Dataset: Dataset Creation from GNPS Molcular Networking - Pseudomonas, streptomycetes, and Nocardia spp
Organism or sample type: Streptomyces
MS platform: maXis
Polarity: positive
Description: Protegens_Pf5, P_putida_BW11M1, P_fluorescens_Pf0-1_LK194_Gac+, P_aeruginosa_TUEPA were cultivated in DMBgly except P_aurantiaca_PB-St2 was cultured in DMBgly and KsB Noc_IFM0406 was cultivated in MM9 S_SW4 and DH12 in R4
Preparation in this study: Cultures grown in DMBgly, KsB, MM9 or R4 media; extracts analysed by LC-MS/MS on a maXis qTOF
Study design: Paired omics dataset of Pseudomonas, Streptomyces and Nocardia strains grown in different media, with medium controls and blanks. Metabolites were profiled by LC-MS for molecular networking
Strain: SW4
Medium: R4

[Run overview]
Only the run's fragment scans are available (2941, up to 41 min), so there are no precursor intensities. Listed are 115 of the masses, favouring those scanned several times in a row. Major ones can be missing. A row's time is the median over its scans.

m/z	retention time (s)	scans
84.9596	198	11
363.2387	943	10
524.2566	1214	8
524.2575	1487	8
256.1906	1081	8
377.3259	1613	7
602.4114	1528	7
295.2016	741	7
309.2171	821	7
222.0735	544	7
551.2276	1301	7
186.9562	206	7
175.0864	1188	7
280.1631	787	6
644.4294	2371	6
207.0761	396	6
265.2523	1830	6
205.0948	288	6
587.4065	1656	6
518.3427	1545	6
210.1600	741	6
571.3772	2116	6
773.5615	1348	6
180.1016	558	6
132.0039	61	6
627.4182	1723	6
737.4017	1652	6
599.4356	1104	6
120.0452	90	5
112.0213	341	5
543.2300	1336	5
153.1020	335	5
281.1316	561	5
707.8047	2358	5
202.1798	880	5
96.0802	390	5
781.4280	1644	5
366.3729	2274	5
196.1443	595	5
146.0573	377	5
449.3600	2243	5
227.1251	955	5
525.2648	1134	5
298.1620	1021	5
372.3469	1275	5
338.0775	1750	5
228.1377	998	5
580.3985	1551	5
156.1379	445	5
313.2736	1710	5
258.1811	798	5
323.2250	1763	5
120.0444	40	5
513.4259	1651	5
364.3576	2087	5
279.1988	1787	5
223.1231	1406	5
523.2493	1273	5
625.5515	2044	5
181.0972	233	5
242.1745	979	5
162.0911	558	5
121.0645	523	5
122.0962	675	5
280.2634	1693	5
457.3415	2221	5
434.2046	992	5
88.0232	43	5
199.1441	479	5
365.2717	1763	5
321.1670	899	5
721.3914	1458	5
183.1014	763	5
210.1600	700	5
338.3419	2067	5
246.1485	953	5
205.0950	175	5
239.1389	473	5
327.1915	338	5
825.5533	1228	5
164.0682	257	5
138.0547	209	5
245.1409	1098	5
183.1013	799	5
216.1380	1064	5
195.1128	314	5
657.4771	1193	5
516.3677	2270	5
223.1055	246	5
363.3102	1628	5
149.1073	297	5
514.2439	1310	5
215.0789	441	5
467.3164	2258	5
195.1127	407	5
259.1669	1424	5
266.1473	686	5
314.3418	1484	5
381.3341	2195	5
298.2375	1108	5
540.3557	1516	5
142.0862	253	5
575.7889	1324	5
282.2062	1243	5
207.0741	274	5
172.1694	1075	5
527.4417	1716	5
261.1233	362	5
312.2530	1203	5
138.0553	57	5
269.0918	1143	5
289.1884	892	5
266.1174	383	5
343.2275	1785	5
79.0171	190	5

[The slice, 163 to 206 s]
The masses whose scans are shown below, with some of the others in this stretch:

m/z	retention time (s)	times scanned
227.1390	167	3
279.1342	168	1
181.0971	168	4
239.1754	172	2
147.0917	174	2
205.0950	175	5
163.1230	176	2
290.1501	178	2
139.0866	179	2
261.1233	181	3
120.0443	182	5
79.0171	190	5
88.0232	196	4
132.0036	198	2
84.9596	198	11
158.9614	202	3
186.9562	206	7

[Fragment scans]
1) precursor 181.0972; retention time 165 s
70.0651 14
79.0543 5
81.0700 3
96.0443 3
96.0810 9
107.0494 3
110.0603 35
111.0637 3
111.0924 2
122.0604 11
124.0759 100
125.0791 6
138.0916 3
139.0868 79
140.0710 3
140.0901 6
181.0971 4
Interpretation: Ion formula C9H13N2O2+; adduct and structure open. Confidence 1.00.
Assigned peaks: 181.0971: precursor; 139.0868: C7H11N2O+ loss of C2H2O; 124.0759: C7H10NO+ loss of C2H3NO; 122.0604: C7H8NO+ loss of C2H5NO; 110.0603: C6H8NO+ loss of C3H5NO; 96.0810: C6H10N+ loss of C3H3NO2; 79.0543: C6H7+; 70.0651: C4H8N+

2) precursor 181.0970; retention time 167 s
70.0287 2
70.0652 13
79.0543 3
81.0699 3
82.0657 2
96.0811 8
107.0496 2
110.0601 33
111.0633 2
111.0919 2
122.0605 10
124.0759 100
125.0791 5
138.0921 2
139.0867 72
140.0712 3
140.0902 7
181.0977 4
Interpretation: Ion formula C9H13N2O2+; adduct and structure open. Confidence 1.00.
Assigned peaks: 181.0977: precursor; 139.0867: C7H11N2O+ loss of C2H2O; 124.0759: C7H10NO+ loss of C2H3NO; 122.0605: C7H8NO+ loss of C2H5NO; 110.0601: C6H8NO+ loss of C3H5NO; 96.0811: C6H10N+ loss of C3H3NO2; 70.0652: C4H8N+

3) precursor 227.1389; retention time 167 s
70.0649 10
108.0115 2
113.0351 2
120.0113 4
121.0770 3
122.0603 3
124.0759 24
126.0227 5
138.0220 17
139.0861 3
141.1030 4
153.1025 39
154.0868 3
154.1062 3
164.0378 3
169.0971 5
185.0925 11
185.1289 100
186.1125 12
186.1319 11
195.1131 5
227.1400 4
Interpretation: C11H19N2O3+; most likely C11H18N2O3 as [M+H]+. No structure assigned. Confidence 0.86.
Assigned peaks: 227.1400: precursor; 195.1131: C10H15N2O2+ loss of CH4O; 186.1125: C9H16NO3+ loss of C2H3N; 185.1289: C9H17N2O2+ loss of C2H2O; 185.0925: C8H13N2O3+ loss of C3H6; 169.0971: C8H13N2O2+ loss of C3H6O; 153.1025: C8H13N2O+ loss of C3H6O2; 124.0759: C7H10NO+; 70.0649: C4H8N+

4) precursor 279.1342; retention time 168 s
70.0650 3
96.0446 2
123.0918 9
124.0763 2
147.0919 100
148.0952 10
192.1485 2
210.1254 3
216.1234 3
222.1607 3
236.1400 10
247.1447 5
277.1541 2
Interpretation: C14H19N2O4+; most likely C14H18N2O4 as [M+H]+. No structure assigned. Confidence 0.92. Class: Nucleoside and nucleotide analogues.
Assigned peaks: 147.0919: C9H11N2+; 123.0918: C7H11N2+
Ranked candidates for C14H18N2O4 [M+H]+: alpha-ribazole, Cc1cc2ncn(C3OC(CO)C(O)C3O)c2cc1C: 0.61; not listed: 0.39

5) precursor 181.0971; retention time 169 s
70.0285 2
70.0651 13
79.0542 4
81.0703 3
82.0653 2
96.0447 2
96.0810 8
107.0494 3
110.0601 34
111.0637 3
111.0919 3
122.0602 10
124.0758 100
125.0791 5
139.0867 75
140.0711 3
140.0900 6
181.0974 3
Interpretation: Ion formula C9H13N2O2+; adduct and structure open. Confidence 1.00.
Assigned peaks: 181.0974: precursor; 139.0867: C7H11N2O+ loss of C2H2O; 124.0758: C7H10NO+ loss of C2H3NO; 122.0602: C7H8NO+ loss of C2H5NO; 110.0601: C6H8NO+ loss of C3H5NO; 96.0810: C6H10N+ loss of C3H3NO2; 70.0651: C4H8N+

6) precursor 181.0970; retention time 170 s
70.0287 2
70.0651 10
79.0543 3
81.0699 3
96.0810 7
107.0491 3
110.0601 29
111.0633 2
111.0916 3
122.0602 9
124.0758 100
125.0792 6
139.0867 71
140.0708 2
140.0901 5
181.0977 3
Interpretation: Ion formula C9H13N2O2+; adduct and structure open. Confidence 1.00.
Assigned peaks: 181.0977: precursor; 139.0867: C7H11N2O+ loss of C2H2O; 124.0758: C7H10NO+ loss of C2H3NO; 122.0602: C7H8NO+ loss of C2H5NO; 110.0601: C6H8NO+ loss of C3H5NO; 96.0810: C6H10N+ loss of C3H3NO2; 70.0651: C4H8N+

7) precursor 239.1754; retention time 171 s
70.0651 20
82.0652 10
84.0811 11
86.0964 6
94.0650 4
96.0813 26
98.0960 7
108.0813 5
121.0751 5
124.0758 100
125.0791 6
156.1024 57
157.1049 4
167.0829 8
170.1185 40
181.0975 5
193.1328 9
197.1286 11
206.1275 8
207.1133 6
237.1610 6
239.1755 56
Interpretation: Ion formula probably C13H23N2O2+. Confidence 0.76.
Assigned peaks: 239.1755: precursor; 197.1286: C10H17N2O2+ loss of C3H6; 181.0975: C9H13N2O2+ loss of C4H10; 170.1185: C9H16NO2+ loss of C4H7N; 156.1024: C8H14NO2+ loss of C5H9N; 124.0758: C7H10NO+; 108.0813: C7H10N+; 98.0960: C6H12N+; 96.0813: C6H10N+; 94.0650: C6H8N+; 86.0964: C5H12N+; 84.0811: C5H10N+; 82.0652: C5H8N+; 70.0651: C4H8N+

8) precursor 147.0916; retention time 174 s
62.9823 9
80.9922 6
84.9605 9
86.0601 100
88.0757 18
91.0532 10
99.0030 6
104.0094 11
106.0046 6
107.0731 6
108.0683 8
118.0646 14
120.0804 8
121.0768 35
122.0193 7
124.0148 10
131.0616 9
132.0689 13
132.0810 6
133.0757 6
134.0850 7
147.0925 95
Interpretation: Ion formula probably C9H11N2+.

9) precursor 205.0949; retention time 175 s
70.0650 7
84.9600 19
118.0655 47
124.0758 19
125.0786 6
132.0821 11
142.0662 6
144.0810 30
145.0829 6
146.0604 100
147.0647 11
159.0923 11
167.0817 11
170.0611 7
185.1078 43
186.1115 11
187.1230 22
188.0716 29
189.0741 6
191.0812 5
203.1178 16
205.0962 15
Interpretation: By mass alone: 167.0817 C8H11N2O2+, 124.0758 C7H10NO+, 70.0650 C4H8N+. Formula: undetermined. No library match.

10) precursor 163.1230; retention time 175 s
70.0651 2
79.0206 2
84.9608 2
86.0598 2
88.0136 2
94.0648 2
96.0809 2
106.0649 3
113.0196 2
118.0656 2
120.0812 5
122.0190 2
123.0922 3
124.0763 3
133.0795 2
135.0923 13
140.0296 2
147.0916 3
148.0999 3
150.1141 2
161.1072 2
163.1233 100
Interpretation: C10H15N2+; most likely C10H14N2 as [M+H]+. No structure assigned. Confidence 0.71.
Assigned peaks: 163.1233: precursor; 148.0999: C9H12N2+•; 147.0916: C9H11N2+ loss of CH4; 135.0923: C8H11N2+ loss of C2H4; 123.0922: C7H11N2+ loss of C3H4; 120.0812: C8H10N+ loss of C2H5N; 118.0656: C8H8N+ loss of C2H7N; 106.0649: C7H8N+ loss of C3H7N; 96.0809: C6H10N+ loss of C4H5N; 94.0648: C6H8N+ loss of C4H7N; 70.0651: C4H8N+ loss of C6H7N

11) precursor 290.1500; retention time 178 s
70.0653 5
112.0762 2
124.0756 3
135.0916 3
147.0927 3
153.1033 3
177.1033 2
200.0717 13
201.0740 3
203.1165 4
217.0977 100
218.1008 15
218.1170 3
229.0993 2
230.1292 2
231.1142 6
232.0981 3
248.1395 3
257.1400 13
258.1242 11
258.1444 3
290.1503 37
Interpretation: Ion formula probably C15H20N3O3+. Confidence 0.65.
Assigned peaks: 290.1503: precursor; 258.1242: C14H16N3O2+ loss of CH4O; 217.0977: C12H13N2O2+ loss of C3H7NO; 200.0717: C12H10NO2+ loss of C3H10N2O; 70.0653: C4H8N+

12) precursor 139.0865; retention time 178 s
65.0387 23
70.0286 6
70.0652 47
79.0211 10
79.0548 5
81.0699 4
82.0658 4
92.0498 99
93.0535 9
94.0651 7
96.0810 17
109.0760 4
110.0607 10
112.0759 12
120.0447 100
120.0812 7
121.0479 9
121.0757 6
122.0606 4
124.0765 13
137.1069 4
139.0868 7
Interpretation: C7H11N2O+; most likely C7H10N2O as [M+H]+. No structure assigned. Confidence 0.94.
Assigned peaks: 139.0868: precursor; 122.0606: C7H8NO+ loss of NH3; 121.0757: C7H9N2+ loss of H2O; 112.0759: C6H10NO+ loss of HCN; 110.0607: C6H8NO+ loss of CH3N; 96.0810: C6H10N+ loss of HNCO; 94.0651: C6H8N+ loss of CH3NO; 92.0498: C6H6N+ loss of CH5NO; 82.0658: C5H8N+ loss of C2H3NO; 79.0548: C6H7+ loss of CH4N2O; 70.0652: C4H8N+ loss of C3H3NO; 70.0286: C3H4NO+ loss of C4H7N; 65.0387: C5H5+ loss of C2H6N2O
Ranked candidates for C7H10N2O [M+H]+: 2-(3-methylpyrazin-2-yl)ethanol, Cc1nccnc1CCO: 0.08; 2-(6-methylpyrazin-2-yl)ethanol, Cc1cncc(CCO)n1: 0.03; not listed: 0.89

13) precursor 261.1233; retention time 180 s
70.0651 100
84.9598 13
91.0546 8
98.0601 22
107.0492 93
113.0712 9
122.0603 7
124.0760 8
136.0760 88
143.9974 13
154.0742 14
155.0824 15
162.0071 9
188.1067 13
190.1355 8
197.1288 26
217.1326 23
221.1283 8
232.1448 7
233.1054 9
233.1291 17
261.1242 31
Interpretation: Tentative: cyclo(tyrosyl-prolyl) (C14H16N2O3, [M+H]+), O=C1C(Cc2ccc(O)cc2)N=C(O)C2CCCN12, or a close isomer. (Organic acids and derivatives > Carboxylic acids and derivatives).
Assigned peaks: 261.1242: precursor; 233.1291: C13H17N2O2+ loss of CO; 188.1067: C12H14NO+ loss of C2H3NO2; 155.0824: C7H11N2O2+; 154.0742: C7H10N2O2+•; 136.0760: C8H10NO+; 113.0712: C5H9N2O+; 107.0492: C7H7O+; 98.0601: C5H8NO+; 70.0651: C4H8N+

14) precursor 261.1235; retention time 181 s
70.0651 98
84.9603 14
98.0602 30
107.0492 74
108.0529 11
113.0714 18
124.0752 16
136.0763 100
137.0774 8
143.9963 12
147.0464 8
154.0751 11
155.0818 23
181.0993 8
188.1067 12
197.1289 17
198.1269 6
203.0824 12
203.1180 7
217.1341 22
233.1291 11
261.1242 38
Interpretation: Level 3: C14H16N2O3 | [M+H]+ | cyclo(tyrosyl-prolyl) or isomer | O=C1C(Cc2ccc(O)cc2)N=C(O)C2CCCN12. Belongs to Organic acids and derivatives > Carboxylic acids and derivatives.
Assigned peaks: 261.1242: precursor; 233.1291: C13H17N2O2+ loss of CO; 188.1067: C12H14NO+ loss of C2H3NO2; 155.0818: C7H11N2O2+; 136.0763: C8H10NO+; 113.0714: C5H9N2O+; 107.0492: C7H7O+; 98.0602: C5H8NO+; 70.0651: C4H8N+

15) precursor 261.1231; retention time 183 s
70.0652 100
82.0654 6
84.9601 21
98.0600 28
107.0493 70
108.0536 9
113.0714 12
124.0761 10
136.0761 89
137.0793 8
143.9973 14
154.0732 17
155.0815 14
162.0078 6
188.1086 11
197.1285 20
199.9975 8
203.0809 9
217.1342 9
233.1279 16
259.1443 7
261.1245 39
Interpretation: C14H16N2O3, [M+H]+: cyclo(tyrosyl-prolyl) or an isomer (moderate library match). O=C1C(Cc2ccc(O)cc2)N=C(O)C2CCCN12. (Carboxylic acids and derivatives).
Assigned peaks: 261.1245: precursor; 233.1279: C13H17N2O2+ loss of CO; 155.0815: C7H11N2O2+; 154.0732: C7H10N2O2+•; 136.0761: C8H10NO+; 113.0714: C5H9N2O+; 107.0493: C7H7O+; 98.0600: C5H8NO+; 70.0652: C4H8N+

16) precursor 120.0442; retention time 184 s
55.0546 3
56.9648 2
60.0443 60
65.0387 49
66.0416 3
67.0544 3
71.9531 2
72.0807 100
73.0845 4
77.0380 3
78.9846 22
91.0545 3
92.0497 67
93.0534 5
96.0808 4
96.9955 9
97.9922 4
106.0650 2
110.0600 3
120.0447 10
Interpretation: Ion formula C7H6NO+; adduct and structure open.

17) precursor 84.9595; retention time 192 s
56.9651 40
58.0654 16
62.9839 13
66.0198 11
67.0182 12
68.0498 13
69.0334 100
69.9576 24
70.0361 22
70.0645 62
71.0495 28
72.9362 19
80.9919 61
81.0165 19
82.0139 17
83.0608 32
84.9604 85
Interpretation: Reads as inorganic or metal-containing ion. A better scan would help confirm this. Confidence 0.78.

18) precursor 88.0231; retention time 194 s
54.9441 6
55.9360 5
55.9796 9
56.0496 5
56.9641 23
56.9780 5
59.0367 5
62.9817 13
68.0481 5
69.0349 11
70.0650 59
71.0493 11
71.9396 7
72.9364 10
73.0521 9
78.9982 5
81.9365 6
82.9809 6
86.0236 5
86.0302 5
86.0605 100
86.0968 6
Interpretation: Formula: undetermined. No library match.

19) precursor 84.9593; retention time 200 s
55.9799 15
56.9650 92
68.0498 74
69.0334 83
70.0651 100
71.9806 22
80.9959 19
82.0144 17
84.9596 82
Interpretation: Reads as inorganic or metal-containing ion. A better scan would help confirm this. Confidence 0.78.

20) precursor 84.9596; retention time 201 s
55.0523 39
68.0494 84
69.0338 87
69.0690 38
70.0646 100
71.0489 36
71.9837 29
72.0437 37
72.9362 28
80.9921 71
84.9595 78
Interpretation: Reads as inorganic or metal-containing ion. A better scan would help confirm this. Confidence 0.78.

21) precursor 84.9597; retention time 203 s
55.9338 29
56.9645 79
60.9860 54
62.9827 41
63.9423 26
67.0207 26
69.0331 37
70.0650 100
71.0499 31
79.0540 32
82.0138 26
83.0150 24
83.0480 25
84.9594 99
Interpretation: Reads as inorganic or metal-containing ion. A better scan would help confirm this. Confidence 0.78.

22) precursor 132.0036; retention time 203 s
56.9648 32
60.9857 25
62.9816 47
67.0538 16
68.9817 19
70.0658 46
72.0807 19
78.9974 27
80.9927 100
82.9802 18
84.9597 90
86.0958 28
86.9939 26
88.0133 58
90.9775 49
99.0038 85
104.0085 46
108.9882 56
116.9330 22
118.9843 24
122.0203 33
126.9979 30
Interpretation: Reads as metal adduct ion. Confidence 0.74.

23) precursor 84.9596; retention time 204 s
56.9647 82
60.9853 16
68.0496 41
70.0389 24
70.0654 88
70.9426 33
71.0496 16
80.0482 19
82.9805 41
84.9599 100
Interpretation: Reads as inorganic or metal-containing ion. Confidence 0.80.

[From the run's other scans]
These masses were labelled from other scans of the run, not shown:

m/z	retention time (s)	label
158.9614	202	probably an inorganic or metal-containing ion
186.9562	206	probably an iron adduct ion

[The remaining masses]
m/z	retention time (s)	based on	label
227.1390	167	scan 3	probably C11H18N2O3 [M+H]+
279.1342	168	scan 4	probably C14H18N2O4 [M+H]+
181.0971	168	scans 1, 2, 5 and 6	C9H13N2O2+
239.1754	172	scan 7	tentatively C13H23N2O2+
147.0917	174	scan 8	tentatively C9H11N2+
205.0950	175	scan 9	no label
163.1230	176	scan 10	probably C10H14N2 [M+H]+
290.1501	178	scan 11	tentatively C15H20N3O3+
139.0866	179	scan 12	probably C7H10N2O [M+H]+
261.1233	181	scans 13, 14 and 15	tentatively cyclo(tyrosyl-prolyl) or an isomer, C14H16N2O3 [M+H]+
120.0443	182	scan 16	probably C7H6NO+
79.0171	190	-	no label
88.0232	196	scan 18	no label
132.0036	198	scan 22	probably a metal adduct ion
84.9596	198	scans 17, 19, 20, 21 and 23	probably an inorganic or metal-containing ion